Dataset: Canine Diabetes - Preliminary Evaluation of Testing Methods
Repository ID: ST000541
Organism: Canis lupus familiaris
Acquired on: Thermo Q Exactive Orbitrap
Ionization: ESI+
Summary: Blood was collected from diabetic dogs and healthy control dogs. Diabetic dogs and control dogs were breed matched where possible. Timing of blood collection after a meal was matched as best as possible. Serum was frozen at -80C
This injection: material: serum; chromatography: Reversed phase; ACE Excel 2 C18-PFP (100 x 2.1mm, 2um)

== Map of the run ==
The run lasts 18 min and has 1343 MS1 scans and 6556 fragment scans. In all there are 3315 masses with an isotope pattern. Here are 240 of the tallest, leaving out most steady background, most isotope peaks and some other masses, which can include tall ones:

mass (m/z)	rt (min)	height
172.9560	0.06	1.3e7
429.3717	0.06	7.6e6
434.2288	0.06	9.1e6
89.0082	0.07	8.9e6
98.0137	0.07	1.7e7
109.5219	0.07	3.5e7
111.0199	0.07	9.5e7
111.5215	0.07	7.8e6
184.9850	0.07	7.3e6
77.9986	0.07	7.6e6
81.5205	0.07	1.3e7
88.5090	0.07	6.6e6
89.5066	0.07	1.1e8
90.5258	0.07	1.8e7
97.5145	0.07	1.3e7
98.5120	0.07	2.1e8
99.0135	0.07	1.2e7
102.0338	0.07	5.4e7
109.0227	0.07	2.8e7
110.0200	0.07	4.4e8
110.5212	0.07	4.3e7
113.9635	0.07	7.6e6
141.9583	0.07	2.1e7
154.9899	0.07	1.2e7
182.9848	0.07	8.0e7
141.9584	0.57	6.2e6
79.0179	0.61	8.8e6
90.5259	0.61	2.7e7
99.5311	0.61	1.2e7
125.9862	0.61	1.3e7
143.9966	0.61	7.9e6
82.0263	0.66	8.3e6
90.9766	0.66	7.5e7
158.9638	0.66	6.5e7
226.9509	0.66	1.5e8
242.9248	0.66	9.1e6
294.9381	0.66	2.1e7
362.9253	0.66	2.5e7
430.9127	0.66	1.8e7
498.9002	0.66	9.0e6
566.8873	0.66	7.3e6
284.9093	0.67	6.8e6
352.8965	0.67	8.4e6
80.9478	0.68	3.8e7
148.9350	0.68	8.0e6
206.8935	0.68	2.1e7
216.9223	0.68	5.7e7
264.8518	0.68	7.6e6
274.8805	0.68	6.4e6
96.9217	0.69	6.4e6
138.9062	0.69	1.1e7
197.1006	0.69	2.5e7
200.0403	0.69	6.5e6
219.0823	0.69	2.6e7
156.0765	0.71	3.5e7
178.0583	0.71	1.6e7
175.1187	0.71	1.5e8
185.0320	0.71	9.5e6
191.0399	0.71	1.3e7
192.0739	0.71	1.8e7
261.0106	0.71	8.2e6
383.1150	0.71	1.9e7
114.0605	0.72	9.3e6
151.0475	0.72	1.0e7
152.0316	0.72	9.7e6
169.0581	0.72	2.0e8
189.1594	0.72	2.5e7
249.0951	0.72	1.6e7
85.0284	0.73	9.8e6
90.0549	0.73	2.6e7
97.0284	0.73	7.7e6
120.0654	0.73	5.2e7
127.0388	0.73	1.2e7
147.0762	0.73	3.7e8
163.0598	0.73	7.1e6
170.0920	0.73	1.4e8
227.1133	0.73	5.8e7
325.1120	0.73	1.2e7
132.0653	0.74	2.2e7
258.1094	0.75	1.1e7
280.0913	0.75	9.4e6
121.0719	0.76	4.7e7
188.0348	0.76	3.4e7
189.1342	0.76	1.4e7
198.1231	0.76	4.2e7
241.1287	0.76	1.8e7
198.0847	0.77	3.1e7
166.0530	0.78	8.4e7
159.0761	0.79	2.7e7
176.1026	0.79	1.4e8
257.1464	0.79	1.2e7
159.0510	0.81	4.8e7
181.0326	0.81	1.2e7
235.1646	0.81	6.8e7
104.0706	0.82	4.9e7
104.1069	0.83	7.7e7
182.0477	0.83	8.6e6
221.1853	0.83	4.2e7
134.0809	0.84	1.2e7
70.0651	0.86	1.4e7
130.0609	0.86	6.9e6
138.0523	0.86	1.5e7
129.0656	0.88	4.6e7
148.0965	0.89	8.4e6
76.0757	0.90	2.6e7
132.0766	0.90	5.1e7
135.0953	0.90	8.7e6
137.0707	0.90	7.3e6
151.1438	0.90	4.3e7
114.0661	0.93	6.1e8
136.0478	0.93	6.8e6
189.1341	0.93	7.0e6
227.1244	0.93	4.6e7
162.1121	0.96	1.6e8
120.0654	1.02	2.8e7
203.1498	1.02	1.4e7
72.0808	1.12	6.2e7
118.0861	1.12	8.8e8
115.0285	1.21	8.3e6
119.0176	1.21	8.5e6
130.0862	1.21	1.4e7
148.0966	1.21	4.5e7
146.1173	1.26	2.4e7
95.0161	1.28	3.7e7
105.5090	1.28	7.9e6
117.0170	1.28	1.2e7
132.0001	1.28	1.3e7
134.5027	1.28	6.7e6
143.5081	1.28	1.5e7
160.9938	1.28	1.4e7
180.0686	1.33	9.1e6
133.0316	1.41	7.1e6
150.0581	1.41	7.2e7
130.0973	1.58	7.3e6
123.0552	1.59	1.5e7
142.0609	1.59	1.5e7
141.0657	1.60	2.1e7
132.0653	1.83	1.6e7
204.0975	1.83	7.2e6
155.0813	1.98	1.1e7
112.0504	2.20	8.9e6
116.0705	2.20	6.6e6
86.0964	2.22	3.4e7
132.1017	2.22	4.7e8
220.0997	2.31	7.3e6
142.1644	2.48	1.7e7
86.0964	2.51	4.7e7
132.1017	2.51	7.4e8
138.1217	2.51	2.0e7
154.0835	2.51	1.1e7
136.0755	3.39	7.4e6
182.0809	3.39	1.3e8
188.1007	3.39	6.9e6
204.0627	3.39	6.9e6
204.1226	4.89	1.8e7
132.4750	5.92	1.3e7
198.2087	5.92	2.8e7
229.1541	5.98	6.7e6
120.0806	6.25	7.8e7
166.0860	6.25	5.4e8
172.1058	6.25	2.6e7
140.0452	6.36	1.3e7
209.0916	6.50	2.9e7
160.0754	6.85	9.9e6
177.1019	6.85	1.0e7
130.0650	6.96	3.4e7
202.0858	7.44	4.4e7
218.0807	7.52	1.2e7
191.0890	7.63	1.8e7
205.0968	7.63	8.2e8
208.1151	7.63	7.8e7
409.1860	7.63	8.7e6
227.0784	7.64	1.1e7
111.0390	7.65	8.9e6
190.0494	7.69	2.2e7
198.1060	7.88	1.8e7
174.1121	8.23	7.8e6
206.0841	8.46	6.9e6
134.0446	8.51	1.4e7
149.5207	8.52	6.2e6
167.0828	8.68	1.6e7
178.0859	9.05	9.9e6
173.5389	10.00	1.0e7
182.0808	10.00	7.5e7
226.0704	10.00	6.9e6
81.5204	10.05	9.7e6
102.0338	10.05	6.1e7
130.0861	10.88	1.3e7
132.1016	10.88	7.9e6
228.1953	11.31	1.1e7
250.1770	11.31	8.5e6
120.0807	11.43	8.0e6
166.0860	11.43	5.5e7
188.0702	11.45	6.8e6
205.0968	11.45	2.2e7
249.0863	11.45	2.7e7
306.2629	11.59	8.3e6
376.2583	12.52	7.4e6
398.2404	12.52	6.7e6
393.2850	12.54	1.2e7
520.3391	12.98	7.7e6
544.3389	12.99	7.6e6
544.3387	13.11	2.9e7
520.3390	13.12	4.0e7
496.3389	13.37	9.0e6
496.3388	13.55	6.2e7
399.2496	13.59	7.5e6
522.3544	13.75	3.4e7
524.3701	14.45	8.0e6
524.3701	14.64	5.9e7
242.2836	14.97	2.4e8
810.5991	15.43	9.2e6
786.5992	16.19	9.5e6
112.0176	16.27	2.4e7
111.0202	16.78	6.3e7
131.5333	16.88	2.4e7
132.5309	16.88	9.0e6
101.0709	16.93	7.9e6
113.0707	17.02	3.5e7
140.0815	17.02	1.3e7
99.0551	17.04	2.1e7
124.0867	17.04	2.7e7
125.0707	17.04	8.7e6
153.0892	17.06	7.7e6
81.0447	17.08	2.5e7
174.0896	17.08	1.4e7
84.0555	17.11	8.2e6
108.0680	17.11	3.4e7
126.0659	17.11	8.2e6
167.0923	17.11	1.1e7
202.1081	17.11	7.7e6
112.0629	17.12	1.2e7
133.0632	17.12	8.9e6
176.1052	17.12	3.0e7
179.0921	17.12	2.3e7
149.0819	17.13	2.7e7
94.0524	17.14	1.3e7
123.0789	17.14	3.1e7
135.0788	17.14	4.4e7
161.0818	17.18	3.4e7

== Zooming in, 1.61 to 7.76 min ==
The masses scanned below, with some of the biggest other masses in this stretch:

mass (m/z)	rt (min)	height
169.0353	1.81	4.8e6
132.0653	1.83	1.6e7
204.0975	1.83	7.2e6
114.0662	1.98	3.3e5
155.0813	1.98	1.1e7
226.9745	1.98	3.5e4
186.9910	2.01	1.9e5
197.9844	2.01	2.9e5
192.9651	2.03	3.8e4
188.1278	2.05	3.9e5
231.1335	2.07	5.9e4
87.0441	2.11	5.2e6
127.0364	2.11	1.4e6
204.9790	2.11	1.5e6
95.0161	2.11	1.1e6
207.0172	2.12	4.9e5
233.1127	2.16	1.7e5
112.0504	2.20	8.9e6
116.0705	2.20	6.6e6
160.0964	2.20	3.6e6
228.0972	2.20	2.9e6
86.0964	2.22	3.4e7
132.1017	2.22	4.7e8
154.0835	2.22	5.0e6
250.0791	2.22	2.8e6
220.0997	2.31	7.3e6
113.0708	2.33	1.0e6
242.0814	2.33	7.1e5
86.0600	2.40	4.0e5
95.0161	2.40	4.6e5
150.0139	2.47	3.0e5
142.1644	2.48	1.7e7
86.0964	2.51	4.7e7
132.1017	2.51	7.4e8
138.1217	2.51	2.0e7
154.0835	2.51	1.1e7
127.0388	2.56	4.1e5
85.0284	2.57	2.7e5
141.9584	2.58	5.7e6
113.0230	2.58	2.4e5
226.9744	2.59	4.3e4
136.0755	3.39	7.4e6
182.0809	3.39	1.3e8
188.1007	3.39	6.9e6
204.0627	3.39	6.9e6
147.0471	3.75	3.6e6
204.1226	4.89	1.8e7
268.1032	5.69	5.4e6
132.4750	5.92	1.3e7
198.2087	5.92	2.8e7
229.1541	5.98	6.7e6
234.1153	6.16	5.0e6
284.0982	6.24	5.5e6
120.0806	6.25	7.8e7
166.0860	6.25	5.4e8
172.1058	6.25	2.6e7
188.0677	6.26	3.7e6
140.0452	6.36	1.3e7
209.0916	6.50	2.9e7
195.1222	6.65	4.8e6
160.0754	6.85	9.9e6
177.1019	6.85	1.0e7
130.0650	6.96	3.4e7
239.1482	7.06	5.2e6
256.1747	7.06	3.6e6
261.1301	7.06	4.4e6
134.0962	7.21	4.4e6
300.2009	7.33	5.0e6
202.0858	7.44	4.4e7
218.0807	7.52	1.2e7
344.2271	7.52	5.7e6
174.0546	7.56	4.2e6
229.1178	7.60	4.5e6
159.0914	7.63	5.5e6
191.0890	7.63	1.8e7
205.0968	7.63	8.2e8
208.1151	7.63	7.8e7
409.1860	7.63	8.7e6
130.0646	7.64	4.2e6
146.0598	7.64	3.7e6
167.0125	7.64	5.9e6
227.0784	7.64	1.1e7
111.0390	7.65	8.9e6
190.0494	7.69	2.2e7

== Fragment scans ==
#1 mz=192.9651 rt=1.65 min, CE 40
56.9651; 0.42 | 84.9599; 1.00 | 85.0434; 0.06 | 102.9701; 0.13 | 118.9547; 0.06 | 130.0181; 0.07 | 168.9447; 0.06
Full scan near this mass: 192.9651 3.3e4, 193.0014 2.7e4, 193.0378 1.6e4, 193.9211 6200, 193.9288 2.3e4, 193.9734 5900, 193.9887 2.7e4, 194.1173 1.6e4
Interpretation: Probably not a sample metabolite as such: calcium adduct ion, CaC3H5O7+. The spectrum may be mixed.

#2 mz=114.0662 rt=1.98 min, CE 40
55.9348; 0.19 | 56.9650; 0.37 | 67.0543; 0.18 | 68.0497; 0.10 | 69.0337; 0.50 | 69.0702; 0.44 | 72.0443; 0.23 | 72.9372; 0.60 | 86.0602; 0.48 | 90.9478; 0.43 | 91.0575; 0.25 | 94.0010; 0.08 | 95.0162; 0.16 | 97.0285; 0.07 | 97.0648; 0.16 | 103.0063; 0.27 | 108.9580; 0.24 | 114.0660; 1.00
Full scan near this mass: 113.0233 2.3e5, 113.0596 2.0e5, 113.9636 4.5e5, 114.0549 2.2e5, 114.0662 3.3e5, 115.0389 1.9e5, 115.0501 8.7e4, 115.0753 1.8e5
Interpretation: Likely formula C4H7N3O ([M+H]+, ion C4H8N3O+). The spectrum may be mixed.

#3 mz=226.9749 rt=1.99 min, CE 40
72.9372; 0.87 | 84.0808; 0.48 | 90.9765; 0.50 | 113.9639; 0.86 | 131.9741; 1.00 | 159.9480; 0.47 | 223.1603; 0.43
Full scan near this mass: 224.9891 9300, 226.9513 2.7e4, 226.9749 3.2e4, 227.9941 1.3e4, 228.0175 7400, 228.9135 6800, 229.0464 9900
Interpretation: Likely inorganic or metal-containing ion.

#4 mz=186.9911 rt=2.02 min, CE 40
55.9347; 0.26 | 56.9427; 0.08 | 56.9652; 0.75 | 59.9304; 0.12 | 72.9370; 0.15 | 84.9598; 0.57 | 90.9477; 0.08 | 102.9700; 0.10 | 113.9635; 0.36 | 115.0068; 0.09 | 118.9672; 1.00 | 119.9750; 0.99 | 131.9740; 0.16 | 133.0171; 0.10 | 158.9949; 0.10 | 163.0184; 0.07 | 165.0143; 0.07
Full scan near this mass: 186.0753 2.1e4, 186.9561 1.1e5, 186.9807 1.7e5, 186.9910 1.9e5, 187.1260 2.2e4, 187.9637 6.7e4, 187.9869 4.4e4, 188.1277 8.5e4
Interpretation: Likely inorganic or metal-containing ion. The spectrum may be mixed.

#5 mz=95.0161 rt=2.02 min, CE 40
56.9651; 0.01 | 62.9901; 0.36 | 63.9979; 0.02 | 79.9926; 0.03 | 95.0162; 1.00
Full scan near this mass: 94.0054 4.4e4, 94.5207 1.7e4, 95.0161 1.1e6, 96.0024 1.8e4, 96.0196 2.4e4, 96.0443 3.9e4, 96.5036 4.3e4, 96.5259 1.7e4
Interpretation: Ion formula C2H7O2S+; adduct and structure open.
Annotated peaks: 95.0162 = precursor; 62.9901 = CH3OS+ loss of CH4O

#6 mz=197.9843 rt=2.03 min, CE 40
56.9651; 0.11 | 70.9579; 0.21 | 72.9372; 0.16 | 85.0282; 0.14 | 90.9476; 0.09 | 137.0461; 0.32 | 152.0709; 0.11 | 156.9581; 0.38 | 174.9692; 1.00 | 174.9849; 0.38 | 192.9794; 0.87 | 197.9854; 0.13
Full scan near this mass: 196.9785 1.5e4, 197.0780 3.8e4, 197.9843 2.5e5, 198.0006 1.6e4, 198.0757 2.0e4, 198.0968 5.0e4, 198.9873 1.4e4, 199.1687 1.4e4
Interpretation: Likely inorganic or metal-containing ion.

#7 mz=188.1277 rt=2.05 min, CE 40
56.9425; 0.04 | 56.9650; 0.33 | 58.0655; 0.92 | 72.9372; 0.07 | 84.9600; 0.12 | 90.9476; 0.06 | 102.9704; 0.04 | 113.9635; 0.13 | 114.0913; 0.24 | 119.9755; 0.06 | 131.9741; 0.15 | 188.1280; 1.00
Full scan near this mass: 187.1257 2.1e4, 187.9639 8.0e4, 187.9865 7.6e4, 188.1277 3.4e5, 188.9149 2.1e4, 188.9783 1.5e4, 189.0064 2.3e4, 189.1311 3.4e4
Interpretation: Ion formula C9H18NO3+; adduct and structure open.
Structure candidates for C9H18NO3 [M]+, most likely first: (4,4-dimethylmorpholin-4-ium-2-yl) propanoate, CCC(=O)OC1C[N+](C)(C)CCO1: 12%; something else: 88%
Annotated peaks: 188.1280 = precursor; 114.0913 = C6H12NO+ loss of C3H6O2; 58.0655 = C3H8N+ loss of C6H10O3

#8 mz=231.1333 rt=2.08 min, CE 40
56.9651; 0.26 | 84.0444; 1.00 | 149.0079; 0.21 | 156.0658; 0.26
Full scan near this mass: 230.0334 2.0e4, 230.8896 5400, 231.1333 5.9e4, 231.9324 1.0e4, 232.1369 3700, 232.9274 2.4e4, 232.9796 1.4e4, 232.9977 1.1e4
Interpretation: Ion formula probably C10H19N2O4+.
Annotated peaks: 156.0658 = C7H10NO3+ loss of C3H9NO; 84.0444 = C4H6NO+ loss of C6H13NO3

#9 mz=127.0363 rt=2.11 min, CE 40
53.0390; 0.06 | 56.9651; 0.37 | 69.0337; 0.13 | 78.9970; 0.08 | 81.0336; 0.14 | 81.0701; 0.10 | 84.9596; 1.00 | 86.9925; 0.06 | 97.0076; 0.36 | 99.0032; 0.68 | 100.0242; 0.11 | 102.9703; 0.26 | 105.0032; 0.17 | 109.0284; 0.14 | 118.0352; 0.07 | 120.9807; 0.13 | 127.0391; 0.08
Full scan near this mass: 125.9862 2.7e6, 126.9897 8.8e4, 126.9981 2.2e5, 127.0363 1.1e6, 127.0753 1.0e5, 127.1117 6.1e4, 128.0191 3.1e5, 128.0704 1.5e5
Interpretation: Ion formula C4H8NaO3+; adduct and structure open. Another ion of the same compound would help confirm this. Much of the strong signal is not assigned to this ion.

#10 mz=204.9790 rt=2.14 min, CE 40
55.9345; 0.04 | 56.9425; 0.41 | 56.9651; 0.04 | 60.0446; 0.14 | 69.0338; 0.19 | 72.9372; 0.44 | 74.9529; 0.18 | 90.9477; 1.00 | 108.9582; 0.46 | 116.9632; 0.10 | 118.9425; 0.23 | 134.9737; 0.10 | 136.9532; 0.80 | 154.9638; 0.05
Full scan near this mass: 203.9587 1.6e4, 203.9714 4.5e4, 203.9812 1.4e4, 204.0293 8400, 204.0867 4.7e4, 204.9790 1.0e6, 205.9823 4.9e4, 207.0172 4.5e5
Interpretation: Likely inorganic or metal-containing ion.

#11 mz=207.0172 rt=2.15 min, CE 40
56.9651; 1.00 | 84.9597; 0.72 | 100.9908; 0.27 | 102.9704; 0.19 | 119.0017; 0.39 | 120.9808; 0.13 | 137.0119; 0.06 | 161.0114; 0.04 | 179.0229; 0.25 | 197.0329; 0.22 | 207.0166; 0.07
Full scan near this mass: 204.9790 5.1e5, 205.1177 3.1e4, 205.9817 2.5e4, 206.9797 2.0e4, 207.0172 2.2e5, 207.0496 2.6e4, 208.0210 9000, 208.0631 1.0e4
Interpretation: Probably not a sample metabolite as such: calcium adduct ion, CaC5H11O6+.

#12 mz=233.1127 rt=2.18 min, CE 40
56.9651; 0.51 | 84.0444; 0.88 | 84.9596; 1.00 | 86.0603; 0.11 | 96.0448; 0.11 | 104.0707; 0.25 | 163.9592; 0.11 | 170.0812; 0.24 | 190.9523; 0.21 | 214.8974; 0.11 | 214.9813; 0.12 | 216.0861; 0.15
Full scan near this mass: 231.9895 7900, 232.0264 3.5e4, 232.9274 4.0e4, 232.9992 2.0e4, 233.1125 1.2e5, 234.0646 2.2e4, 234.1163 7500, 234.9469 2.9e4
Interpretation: Ion formula probably C9H17N2O5+. Much of the strong signal is not assigned to this ion.

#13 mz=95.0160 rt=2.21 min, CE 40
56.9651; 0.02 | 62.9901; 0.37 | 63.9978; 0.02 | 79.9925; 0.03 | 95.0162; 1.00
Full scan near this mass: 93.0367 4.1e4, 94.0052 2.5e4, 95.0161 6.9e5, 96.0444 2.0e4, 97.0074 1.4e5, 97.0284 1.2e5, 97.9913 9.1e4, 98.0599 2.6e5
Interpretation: Ion formula C2H7O2S+; adduct and structure open.
Annotated peaks: 95.0162 = precursor; 62.9901 = CH3OS+ loss of CH4O

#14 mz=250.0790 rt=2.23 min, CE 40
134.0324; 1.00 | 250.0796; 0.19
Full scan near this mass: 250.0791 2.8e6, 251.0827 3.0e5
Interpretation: Tentatively Deoxycytidine, N=c1ccn(C2CC(O)C(CO)O2)c(O)n1 or a related isomer (C9H13N3O4, [M+Na]+). Another ion of the same compound would help confirm this.
Annotated peaks: 250.0796 = precursor; 134.0324 = C4H5N3NaO+ loss of C5H8O3

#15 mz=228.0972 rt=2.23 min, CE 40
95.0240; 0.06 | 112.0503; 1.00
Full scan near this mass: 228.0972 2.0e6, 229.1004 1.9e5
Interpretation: Appears at about the same time as scan 14, and together they fit one molecule, C9H13N3O4, as [M+Na]+ there and [M+H]+ here. Tentatively Deoxycytidine, N=c1ccn(C2CC(O)C(CO)O2)c(O)n1 (C9H13N3O4, [M+H]+).
Structure candidates for C9H13N3O4 [M+H]+, most likely first: Deoxycytidine, N=c1ccn(C2CC(O)C(CO)O2)c(O)n1: 51%; CC1OC(n2ccc(N)nc2=O)C(O)C1O: 3%; something else: 46%
Annotated peaks: 112.0503 = C4H6N3O+ loss of C5H8O3; 95.0240 = C4H3N2O+ loss of C5H11NO3

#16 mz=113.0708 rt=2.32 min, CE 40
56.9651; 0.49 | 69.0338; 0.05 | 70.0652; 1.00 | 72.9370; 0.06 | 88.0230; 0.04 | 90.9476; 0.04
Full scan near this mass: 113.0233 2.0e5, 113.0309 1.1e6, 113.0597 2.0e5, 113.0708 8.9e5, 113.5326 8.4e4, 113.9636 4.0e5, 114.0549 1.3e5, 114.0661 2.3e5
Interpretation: Likely formula C5H8N2O ([M+H]+, ion C5H9N2O+). The spectrum may be mixed.
Annotated peaks: 70.0652 = C4H8N+ loss of HNCO; 69.0338 = C4H5O+ loss of CH4N2

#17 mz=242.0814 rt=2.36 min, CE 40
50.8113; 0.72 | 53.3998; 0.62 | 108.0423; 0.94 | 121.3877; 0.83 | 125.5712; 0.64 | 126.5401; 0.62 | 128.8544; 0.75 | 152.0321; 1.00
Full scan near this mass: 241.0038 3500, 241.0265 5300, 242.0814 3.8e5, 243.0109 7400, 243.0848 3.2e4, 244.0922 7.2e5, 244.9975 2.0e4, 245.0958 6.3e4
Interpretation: Ion formula C9H17NNaO3S+; adduct and structure open. Another ion of the same compound would help confirm this. Much of the strong signal is not assigned to this ion.

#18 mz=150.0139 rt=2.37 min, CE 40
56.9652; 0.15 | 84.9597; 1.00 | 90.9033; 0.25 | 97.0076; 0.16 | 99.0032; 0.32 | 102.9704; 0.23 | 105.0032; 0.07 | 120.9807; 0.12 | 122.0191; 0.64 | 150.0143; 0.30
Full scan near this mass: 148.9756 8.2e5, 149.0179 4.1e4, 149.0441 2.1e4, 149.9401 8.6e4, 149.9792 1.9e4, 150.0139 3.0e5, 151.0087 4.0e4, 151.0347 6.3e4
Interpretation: Likely inorganic or metal-containing ion.

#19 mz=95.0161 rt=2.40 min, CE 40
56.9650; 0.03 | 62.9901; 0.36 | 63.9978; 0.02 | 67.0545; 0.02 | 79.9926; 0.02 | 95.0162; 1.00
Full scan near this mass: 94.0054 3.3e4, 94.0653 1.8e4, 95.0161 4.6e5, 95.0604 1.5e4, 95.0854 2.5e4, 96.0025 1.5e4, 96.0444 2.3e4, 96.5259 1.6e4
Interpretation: Ion formula C2H7O2S+; adduct and structure open.
Annotated peaks: 95.0162 = precursor; 62.9901 = CH3OS+ loss of CH4O

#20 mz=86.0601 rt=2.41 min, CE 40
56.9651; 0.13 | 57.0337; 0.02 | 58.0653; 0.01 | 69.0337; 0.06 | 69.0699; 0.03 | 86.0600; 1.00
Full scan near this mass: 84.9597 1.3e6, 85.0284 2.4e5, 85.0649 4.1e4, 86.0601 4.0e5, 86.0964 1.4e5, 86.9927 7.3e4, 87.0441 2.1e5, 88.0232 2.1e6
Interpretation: Ion formula C4H8NO+; adduct and structure open. Possibly formed in the source.

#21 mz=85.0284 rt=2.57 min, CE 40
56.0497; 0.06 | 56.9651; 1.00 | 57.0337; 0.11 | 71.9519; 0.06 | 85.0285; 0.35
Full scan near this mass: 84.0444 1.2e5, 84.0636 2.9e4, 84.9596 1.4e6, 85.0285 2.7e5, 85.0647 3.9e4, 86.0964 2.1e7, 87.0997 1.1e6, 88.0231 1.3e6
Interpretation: Ion formula C4H5O2+; adduct and structure open. This scan alone may not settle the call. The spectrum may be mixed.

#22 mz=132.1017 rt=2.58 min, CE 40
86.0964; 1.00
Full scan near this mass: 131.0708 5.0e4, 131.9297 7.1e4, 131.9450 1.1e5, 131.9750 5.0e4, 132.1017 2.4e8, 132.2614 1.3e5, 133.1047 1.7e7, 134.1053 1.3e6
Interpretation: Tentatively Leucine, CC(C)CC(N)C(=O)O or a related isomer (C6H13NO2, [M+H]+). Class: Carboxylic acids and derivatives.
Annotated peaks: 86.0964 = C5H12N+ loss of CH2O2

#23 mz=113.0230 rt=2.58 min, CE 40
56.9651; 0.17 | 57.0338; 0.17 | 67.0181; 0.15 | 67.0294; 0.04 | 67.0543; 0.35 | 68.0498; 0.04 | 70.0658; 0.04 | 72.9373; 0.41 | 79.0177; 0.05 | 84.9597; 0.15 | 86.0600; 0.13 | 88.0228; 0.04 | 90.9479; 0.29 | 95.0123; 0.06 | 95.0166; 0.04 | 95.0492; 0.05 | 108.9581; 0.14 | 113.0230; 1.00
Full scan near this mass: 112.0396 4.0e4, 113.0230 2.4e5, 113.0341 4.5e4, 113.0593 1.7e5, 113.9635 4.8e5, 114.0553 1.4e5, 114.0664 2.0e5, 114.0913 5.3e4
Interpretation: Ion formula probably C5H5O3+. The call may need more than this one scan. Much of the strong signal is not assigned to this ion. The spectrum may be mixed.

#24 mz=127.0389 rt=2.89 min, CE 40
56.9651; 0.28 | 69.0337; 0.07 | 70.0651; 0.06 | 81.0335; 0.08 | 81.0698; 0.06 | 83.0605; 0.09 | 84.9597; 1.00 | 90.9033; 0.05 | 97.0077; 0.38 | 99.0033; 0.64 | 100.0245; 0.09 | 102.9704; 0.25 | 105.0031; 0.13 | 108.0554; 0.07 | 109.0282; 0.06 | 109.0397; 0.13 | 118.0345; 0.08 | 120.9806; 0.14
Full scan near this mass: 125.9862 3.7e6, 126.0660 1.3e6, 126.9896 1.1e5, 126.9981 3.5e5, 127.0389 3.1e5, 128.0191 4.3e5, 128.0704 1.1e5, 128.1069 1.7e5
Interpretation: Ion formula probably C6H7O3+. Another ion of the same compound would help confirm this. Much of the strong signal is not assigned to this ion. The spectrum may be mixed.

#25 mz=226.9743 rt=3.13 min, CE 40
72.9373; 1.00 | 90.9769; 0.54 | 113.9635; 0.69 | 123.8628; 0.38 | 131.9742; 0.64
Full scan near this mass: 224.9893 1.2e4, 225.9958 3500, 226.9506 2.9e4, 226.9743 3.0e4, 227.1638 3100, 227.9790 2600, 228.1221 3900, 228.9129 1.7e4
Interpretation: Likely inorganic or metal-containing ion. The spectrum may be mixed.

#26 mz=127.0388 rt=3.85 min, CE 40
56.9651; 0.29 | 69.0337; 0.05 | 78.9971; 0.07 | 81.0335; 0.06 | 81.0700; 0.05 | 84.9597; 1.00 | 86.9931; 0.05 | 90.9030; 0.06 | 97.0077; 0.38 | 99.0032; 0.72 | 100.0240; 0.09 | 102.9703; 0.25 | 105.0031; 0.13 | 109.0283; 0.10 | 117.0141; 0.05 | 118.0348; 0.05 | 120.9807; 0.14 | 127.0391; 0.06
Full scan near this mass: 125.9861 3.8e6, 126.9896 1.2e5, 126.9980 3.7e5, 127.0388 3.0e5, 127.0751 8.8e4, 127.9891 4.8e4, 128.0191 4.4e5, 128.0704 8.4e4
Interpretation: Ion formula C6H7O3+; adduct and structure open. Another ion of the same compound would help confirm this. Much of the strong signal is not assigned to this ion. The spectrum may be mixed.

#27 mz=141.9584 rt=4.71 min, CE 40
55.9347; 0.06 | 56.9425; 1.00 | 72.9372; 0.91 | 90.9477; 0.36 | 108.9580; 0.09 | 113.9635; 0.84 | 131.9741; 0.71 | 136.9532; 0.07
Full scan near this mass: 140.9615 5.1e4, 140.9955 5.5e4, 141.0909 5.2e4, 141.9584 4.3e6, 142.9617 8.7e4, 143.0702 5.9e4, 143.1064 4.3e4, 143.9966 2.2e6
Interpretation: Likely inorganic or metal-containing ion.

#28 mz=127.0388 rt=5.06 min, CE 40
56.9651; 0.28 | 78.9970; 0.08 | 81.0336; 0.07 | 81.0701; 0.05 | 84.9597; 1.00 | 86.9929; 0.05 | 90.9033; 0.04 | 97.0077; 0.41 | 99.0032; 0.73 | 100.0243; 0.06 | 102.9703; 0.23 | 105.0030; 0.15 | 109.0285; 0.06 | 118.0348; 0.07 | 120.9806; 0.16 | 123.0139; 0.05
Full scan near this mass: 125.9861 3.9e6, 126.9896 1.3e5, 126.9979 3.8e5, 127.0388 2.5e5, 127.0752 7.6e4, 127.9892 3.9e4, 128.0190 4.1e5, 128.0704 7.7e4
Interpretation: Ion formula probably C6H7O3+. Another ion of the same compound would help confirm this. Much of the strong signal is not assigned to this ion. The spectrum may be mixed.

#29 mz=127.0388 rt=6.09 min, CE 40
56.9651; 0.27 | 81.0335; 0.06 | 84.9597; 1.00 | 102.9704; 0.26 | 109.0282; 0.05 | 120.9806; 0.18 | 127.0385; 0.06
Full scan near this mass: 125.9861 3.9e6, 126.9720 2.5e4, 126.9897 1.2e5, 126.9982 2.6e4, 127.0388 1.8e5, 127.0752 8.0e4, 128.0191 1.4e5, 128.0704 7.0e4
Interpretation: Ion formula probably C6H7O3+. Much of the strong signal is not assigned to this ion. The spectrum may be mixed.

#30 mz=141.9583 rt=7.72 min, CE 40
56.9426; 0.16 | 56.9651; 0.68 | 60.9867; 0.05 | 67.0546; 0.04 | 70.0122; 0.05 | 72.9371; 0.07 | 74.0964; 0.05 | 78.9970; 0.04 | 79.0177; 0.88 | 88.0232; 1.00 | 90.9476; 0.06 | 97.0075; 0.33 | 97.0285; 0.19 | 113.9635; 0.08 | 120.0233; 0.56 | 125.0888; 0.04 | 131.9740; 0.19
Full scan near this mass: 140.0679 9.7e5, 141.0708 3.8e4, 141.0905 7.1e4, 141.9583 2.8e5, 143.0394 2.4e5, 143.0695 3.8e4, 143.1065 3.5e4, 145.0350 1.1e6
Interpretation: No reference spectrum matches. No formula scored well.

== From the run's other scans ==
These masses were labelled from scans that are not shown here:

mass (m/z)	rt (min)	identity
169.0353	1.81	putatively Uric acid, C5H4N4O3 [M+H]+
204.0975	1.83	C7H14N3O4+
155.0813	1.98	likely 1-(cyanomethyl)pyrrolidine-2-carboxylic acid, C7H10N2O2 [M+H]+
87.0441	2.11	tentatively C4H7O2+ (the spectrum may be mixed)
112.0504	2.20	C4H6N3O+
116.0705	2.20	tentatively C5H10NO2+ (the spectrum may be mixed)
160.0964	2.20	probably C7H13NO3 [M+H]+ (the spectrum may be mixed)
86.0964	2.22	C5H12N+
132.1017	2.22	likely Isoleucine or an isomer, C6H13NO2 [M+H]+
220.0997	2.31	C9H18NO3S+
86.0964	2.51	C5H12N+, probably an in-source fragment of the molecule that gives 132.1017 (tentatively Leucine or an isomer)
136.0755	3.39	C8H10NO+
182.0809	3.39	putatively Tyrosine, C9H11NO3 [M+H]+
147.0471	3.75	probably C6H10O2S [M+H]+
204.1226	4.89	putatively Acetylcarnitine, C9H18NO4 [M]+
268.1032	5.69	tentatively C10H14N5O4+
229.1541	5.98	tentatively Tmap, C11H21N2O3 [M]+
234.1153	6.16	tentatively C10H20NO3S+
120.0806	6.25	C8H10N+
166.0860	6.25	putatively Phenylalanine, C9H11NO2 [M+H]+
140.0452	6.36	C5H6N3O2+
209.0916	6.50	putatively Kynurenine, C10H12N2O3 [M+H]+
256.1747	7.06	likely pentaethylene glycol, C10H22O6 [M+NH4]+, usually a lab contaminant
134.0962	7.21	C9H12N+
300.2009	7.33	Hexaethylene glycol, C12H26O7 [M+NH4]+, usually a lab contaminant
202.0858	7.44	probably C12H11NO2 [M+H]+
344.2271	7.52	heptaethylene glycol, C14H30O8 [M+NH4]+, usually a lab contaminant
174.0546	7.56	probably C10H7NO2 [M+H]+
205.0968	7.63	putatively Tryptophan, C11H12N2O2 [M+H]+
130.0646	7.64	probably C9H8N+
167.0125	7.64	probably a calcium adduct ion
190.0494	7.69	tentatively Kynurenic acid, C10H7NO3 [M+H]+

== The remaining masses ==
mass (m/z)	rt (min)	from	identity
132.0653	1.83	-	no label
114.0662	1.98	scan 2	probably C4H7N3O [M+H]+ (the spectrum may be mixed)
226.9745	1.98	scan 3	probably an inorganic or metal-containing ion
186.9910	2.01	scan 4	probably an inorganic or metal-containing ion
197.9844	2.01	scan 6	probably an inorganic or metal-containing ion
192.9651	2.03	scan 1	probably a calcium adduct ion
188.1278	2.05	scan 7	C9H18NO3+
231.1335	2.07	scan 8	tentatively C10H19N2O4+
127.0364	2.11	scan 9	probably C4H8NaO3+ (the spectrum may be mixed)
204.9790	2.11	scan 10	probably an inorganic or metal-containing ion
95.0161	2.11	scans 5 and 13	C2H7O2S+
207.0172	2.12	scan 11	probably a calcium adduct ion
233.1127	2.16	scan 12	tentatively C9H17N2O5+ (the spectrum may be mixed)
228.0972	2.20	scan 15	tentatively Deoxycytidine, C9H13N3O4 [M+H]+
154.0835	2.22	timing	probably [M+Na]+ of the molecule that gives 132.1017 (likely Isoleucine or an isomer)
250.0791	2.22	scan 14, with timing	probably [M+Na]+ of the molecule that gives 228.0972 (tentatively Deoxycytidine)
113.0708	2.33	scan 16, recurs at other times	probably C5H8N2O [M+H]+ (the spectrum may be mixed) (perhaps background, or a peak's tail)
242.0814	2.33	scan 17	probably C9H17NNaO3S+ (the spectrum may be mixed)
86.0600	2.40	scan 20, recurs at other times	probably C4H8NO+ (perhaps background, or a peak's tail)
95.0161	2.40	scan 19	C2H7O2S+
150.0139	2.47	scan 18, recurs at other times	probably an inorganic or metal-containing ion (perhaps background, or a peak's tail)
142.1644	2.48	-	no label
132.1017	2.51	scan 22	tentatively Leucine or an isomer, C6H13NO2 [M+H]+
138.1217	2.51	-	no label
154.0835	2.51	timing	probably [M+Na]+ of the molecule that gives 132.1017 (tentatively Leucine or an isomer)
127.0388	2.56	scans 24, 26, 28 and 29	tentatively C6H7O3+ (the spectrum may be mixed)
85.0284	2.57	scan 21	probably C4H5O2+ (the spectrum may be mixed)
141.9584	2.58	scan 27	probably an inorganic or metal-containing ion
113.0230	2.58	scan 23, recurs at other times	tentatively C5H5O3+ (the spectrum may be mixed) (perhaps background, or a peak's tail)
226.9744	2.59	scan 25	probably an inorganic or metal-containing ion
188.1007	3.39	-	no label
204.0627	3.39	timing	probably [M+Na]+ of the molecule that gives 182.0809 (putatively Tyrosine)
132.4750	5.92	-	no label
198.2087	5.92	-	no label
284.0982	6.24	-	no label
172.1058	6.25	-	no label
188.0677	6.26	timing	probably [M+Na]+ of the molecule that gives 166.0860 (putatively Phenylalanine)
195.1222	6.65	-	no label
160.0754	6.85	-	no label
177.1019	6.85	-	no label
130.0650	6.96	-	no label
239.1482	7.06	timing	probably [M+H]+ of the molecule that gives 256.1747 (likely pentaethylene glycol), usually a lab contaminant
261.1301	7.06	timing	probably [M+Na]+ of the molecule that gives 256.1747 (likely pentaethylene glycol), usually a lab contaminant
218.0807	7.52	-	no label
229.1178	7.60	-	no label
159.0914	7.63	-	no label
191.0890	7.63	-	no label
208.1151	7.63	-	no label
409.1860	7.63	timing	probably [2M+H]+ of the molecule that gives 205.0968 (putatively Tryptophan)
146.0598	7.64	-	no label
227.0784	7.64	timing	probably [M+Na]+ of the molecule that gives 205.0968 (putatively Tryptophan)
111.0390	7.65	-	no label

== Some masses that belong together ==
- At 2.20 min, 2 masses probably come from one molecule, tentatively Deoxycytidine (C9H13N3O4): 228.0972 [M+H]+ and 250.0791 [M+Na]+.
- At 2.22 min, 2 masses probably come from one molecule, likely Isoleucine or an isomer (C6H13NO2): 132.1017 [M+H]+ and 154.0835 [M+Na]+.
- At 2.51 min, 3 masses probably come from one molecule, tentatively Leucine or an isomer (C6H13NO2): 132.1017 [M+H]+, 154.0835 [M+Na]+ and 86.0964 fragment.
- At 3.39 min, 2 masses probably come from one molecule, putatively Tyrosine (C9H11NO3): 182.0809 [M+H]+ and 204.0627 [M+Na]+.
- At 6.25 min, 2 masses probably come from one molecule, putatively Phenylalanine (C9H11NO2): 166.0860 [M+H]+ and 188.0677 [M+Na]+.
- At 7.06 min, 3 masses probably come from one molecule, likely pentaethylene glycol (C10H22O6), usually a lab contaminant: 256.1747 [M+NH4]+, 239.1482 [M+H]+ and 261.1301 [M+Na]+.
- At 7.63 min, 3 masses probably come from one molecule, putatively Tryptophan (C11H12N2O2): 205.0968 [M+H]+, 227.0784 [M+Na]+ and 409.1860 [2M+H]+.